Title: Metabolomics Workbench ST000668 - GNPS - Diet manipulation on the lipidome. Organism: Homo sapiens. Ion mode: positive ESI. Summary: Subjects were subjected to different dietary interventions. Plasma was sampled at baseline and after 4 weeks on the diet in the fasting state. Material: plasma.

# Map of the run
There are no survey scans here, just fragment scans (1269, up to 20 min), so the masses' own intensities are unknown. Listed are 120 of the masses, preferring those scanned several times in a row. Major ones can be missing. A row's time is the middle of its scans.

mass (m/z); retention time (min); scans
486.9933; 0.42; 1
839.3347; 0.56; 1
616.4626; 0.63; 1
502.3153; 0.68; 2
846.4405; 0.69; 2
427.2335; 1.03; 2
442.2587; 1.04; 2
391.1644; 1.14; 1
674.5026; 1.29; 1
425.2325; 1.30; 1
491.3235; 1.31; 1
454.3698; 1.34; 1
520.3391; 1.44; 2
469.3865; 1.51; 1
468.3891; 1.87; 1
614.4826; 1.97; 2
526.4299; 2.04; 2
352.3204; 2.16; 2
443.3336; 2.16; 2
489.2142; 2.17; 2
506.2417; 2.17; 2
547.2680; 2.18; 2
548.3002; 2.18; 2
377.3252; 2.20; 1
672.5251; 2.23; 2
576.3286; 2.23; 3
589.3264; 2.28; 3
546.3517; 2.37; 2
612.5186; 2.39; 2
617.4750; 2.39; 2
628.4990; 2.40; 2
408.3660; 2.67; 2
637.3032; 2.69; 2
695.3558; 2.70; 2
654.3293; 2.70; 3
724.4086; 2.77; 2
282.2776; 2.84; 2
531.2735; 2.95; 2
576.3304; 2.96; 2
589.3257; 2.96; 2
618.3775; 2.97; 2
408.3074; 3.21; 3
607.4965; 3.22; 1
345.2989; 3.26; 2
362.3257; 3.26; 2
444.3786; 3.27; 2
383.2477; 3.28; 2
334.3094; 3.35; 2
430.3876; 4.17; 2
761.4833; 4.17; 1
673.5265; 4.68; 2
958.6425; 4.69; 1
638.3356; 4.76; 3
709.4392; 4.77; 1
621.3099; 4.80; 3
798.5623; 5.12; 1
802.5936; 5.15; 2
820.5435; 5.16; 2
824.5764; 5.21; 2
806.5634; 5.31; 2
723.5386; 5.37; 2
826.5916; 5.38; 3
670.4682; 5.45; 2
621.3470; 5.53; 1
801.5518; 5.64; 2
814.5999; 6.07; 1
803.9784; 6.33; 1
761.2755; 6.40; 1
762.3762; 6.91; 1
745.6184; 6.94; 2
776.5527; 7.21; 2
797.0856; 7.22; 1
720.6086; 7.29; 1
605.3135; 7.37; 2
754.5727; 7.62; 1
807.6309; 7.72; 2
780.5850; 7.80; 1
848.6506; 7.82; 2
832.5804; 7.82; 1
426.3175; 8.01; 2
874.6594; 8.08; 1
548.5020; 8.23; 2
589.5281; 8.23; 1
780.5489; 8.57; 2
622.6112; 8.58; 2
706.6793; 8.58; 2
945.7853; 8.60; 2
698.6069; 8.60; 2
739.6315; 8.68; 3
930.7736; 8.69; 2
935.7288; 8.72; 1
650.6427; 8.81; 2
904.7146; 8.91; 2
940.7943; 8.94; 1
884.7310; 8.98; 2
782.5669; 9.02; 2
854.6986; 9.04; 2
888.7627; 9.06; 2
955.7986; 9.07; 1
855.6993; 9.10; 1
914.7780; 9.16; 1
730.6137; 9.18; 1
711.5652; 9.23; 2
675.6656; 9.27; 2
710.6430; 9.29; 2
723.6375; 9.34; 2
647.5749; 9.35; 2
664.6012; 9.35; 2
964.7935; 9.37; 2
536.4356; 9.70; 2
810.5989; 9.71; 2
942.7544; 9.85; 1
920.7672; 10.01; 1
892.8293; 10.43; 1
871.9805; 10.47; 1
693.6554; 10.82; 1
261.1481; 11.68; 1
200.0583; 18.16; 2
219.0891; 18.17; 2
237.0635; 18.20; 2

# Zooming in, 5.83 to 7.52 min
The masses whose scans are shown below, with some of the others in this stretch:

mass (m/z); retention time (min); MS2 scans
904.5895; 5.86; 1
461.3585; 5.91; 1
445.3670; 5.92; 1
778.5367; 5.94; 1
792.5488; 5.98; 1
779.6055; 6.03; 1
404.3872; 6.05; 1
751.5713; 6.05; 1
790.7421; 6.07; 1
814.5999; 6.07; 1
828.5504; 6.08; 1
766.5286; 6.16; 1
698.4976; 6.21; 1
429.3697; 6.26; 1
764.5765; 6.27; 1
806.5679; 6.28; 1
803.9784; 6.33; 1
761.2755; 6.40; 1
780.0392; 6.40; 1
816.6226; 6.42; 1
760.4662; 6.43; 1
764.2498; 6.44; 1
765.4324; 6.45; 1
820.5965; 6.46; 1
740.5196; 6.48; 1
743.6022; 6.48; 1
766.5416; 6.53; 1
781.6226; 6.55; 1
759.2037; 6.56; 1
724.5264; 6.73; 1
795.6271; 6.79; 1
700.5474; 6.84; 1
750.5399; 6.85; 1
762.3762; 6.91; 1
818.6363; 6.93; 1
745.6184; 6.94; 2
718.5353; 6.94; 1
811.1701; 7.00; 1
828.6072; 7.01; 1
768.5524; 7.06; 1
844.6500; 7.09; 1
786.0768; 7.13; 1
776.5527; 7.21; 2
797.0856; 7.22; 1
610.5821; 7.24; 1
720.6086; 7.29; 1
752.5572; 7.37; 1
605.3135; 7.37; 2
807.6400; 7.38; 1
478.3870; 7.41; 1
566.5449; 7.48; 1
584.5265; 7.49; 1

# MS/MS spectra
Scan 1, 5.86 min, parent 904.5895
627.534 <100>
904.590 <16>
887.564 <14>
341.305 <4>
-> Likely formula C47H83O13P ([M+NH4]+, ion C47H87NO13P+). Likely class: Glycerophospholipids.
Peak formulas, by exact mass:
  341.305 = C21H41O3+
  627.534 = C41H71O4+
  887.564 = C47H84O13P+ loss of NH3
  904.590 = C47H87NO13P+ precursor

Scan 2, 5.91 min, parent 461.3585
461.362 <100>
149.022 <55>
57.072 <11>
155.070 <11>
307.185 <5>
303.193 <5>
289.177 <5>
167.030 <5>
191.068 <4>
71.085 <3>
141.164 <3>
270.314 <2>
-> Fragments with one fitting formula: 155.070 C8H11O3+, 71.085 C5H11+.

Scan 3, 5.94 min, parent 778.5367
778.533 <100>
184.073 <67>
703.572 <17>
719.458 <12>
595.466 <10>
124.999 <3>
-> Lipid PC 36:6 (C44H76NO8P, [M+H]+); chains and positions are not fixed.
Peak formulas, by exact mass:
  124.999 = C2H6O4P+
  184.073 = C5H15NO4P+
  719.458 = C41H68O8P+ loss of C3H9N
  778.533 = C44H77NO8P+ precursor

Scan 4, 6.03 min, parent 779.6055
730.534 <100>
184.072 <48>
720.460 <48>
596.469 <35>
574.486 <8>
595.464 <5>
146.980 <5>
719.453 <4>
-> Tentative composition C45H84N2O6P+. This scan alone may not settle the call.

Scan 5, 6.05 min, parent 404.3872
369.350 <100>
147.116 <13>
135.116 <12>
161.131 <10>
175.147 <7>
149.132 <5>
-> Ion formula C27H50NO+; adduct and structure open. Likely class: Steroids and steroid derivatives.
Peak formulas, by exact mass:
  135.116 = C10H15+
  147.116 = C11H15+
  149.132 = C11H17+
  175.147 = C13H19+
  369.350 = C27H45+ loss of H2O + NH3

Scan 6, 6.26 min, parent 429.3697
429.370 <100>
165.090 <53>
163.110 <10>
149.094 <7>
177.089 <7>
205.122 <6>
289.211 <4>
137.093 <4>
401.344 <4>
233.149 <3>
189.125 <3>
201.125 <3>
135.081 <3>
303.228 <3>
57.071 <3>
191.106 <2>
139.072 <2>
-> Tentative composition C29H49O2+. This scan alone may not settle the call.
Peak formulas, by exact mass:
  135.081 = C9H11O+
  163.110 = C11H15O+
  165.090 = C10H13O2+
  177.089 = C11H13O2+
  191.106 = C12H15O2+
  205.122 = C13H17O2+
  429.370 = C29H49O2+ precursor

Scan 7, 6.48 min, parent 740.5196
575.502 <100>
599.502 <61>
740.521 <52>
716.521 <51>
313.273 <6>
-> phosphatidylethanolamine; PE 36:4; C41H74NO8P; [M+H]+.
Peak formulas, by exact mass:
  313.273 = C19H37O3+
  575.502 = C37H67O4+ loss of C4H8NO4P
  599.502 = C39H67O4+ loss of C2H8NO4P
  740.521 = C41H75NO8P+ precursor

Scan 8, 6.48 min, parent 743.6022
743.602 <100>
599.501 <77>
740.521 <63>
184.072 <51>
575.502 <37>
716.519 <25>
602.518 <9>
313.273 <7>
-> Lipid: SM 37:2;O2 (C42H83N2O6P, [M+H]+). Only the total of carbons and double bonds is known.
Peak formulas, by exact mass:
  184.072 = C5H15NO4P+
  313.273 = C19H37O3+
  743.602 = C42H84N2O6P+ precursor

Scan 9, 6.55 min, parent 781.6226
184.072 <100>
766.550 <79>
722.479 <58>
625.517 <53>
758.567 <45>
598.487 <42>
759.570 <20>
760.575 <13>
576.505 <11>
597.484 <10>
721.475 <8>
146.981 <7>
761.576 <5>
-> Likely formula C45H85N2O6P ([M+H]+, ion C45H86N2O6P+).

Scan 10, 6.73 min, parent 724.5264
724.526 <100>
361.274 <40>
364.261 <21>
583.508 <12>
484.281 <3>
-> Tentatively the lipid PE O-36:5 (C41H74NO7P, [M+H]+).
Peak formulas, by exact mass:
  361.274 = C23H37O3+
  484.281 = C25H43NO6P+
  583.508 = C39H67O3+ loss of C2H8NO4P
  724.526 = C41H75NO7P+ precursor

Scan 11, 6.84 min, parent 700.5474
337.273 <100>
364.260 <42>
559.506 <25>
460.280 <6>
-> Formula candidates: C43H74NO6+, score 0.23.

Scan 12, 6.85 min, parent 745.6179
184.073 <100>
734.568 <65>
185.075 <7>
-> Likely the lipid SM 37:1;O2 (C42H85N2O6P, [M+H]+).
Peak formulas, by exact mass:
  184.073 = C5H15NO4P+

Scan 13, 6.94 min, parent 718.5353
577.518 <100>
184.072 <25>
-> Ion formula C39H77NO8P+; adduct and structure open.
Peak formulas, by exact mass:
  184.072 = C5H15NO4P+
  577.518 = C37H69O4+ loss of C2H8NO4P

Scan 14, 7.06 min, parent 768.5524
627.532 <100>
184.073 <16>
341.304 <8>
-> Ion formula C43H79NO8P+; adduct and structure open.
Peak formulas, by exact mass:
  184.073 = C5H15NO4P+
  341.304 = C21H41O3+
  627.532 = C41H71O4+ loss of C2H8NO4P

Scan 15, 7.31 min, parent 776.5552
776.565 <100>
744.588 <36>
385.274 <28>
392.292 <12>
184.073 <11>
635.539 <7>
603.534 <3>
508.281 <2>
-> Ion formula C45H79NO7P+; adduct and structure open.
Peak formulas, by exact mass:
  184.073 = C5H15NO4P+
  385.274 = C25H37O3+
  508.281 = C27H43NO6P+
  603.534 = C39H71O4+ loss of C6H8NO3P
  635.539 = C43H71O3+ loss of C2H8NO4P
  776.565 = C45H79NO7P+ precursor

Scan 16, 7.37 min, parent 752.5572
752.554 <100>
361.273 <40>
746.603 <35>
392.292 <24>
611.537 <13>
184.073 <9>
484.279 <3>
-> Ion formula C43H79NO7P+; adduct and structure open.
Peak formulas, by exact mass:
  184.073 = C5H15NO4P+
  361.273 = C23H37O3+
  484.279 = C25H43NO6P+
  611.537 = C41H71O3+ loss of C2H8NO4P
  752.554 = C43H79NO7P+ precursor

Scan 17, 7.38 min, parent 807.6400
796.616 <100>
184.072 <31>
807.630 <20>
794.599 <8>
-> Tentative composition C45H89N2NaO6P+. This scan alone may not settle the call. Much of the strong signal is not assigned to this ion.

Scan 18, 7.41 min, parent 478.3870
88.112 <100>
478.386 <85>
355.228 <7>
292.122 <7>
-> Tentative composition C29H52NO4+.
Peak formulas, by exact mass:
  88.112 = C5H14N+
  478.386 = C29H52NO4+ precursor

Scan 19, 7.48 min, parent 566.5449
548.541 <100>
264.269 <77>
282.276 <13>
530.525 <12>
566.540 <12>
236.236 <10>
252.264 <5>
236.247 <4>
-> Tentatively the lipid Cer 36:1;O2 (C36H71NO3, [M+H]+).
Peak formulas, by exact mass:
  236.236 = C16H30N+
  264.269 = C18H34N+
  530.525 = C36H68NO+ loss of 2 H2O
  548.541 = C36H70NO2+ loss of H2O

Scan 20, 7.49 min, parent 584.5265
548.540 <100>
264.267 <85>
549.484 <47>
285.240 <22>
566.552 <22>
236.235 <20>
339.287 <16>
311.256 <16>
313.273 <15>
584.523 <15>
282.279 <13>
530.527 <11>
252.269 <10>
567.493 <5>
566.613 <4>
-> Tentative composition C35H70NO5+. This scan alone may not settle the call.
Peak formulas, by exact mass:
  236.235 = C16H30N+
  252.269 = C17H34N+
  264.267 = C18H34N+
  282.279 = C18H36NO+
  285.240 = C17H33O3+
  311.256 = C19H35O3+
  313.273 = C19H37O3+
  339.287 = C21H39O3+
  549.484 = C35H65O4+ loss of H2O + NH3
  567.493 = C35H67O5+ loss of NH3
  584.523 = C35H70NO5+ precursor

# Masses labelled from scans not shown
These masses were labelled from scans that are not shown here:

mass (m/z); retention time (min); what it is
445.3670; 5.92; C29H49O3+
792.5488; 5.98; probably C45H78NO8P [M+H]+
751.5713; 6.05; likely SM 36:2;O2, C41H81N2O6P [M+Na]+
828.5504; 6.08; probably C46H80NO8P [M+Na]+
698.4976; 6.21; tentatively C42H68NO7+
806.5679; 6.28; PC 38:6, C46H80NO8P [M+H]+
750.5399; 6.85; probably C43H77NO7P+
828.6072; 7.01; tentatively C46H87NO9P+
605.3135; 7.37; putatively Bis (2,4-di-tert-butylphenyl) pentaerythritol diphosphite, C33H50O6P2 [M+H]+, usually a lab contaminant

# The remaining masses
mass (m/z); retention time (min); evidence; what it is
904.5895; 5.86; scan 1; probably C47H83O13P [M+NH4]+
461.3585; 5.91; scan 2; unassigned
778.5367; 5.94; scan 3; PC 36:6, C44H76NO8P [M+H]+
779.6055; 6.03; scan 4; tentatively C45H84N2O6P+
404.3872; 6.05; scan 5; C27H50NO+
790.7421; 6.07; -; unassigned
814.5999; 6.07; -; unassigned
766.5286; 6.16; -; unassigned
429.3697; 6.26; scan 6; tentatively C29H49O2+
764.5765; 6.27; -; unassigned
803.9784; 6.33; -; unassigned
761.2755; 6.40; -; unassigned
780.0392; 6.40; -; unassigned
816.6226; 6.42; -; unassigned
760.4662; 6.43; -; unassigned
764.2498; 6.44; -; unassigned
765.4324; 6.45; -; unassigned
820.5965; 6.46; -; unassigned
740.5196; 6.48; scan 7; PE 36:4, C41H74NO8P [M+H]+
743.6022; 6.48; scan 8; SM 37:2;O2, C42H83N2O6P [M+H]+
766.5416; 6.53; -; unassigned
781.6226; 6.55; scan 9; probably C45H85N2O6P [M+H]+
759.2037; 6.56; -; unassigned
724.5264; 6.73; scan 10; tentatively PE O-36:5, C41H74NO7P [M+H]+
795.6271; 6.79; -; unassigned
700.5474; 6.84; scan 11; unassigned
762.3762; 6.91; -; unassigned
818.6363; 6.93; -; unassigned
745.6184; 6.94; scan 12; likely SM 37:1;O2, C42H85N2O6P [M+H]+
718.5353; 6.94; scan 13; C39H77NO8P+
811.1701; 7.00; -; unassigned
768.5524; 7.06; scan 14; C43H79NO8P+
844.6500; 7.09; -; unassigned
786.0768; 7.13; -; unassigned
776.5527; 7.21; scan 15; C45H79NO7P+
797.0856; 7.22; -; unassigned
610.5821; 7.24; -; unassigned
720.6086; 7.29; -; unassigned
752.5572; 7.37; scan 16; C43H79NO7P+
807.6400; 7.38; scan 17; tentatively C45H89N2NaO6P+ (the spectrum may be mixed)
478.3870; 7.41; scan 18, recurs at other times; tentatively C29H52NO4+ (perhaps background, or a peak's tail)
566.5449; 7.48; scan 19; tentatively Cer 36:1;O2, C36H71NO3 [M+H]+
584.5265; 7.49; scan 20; tentatively C35H70NO5+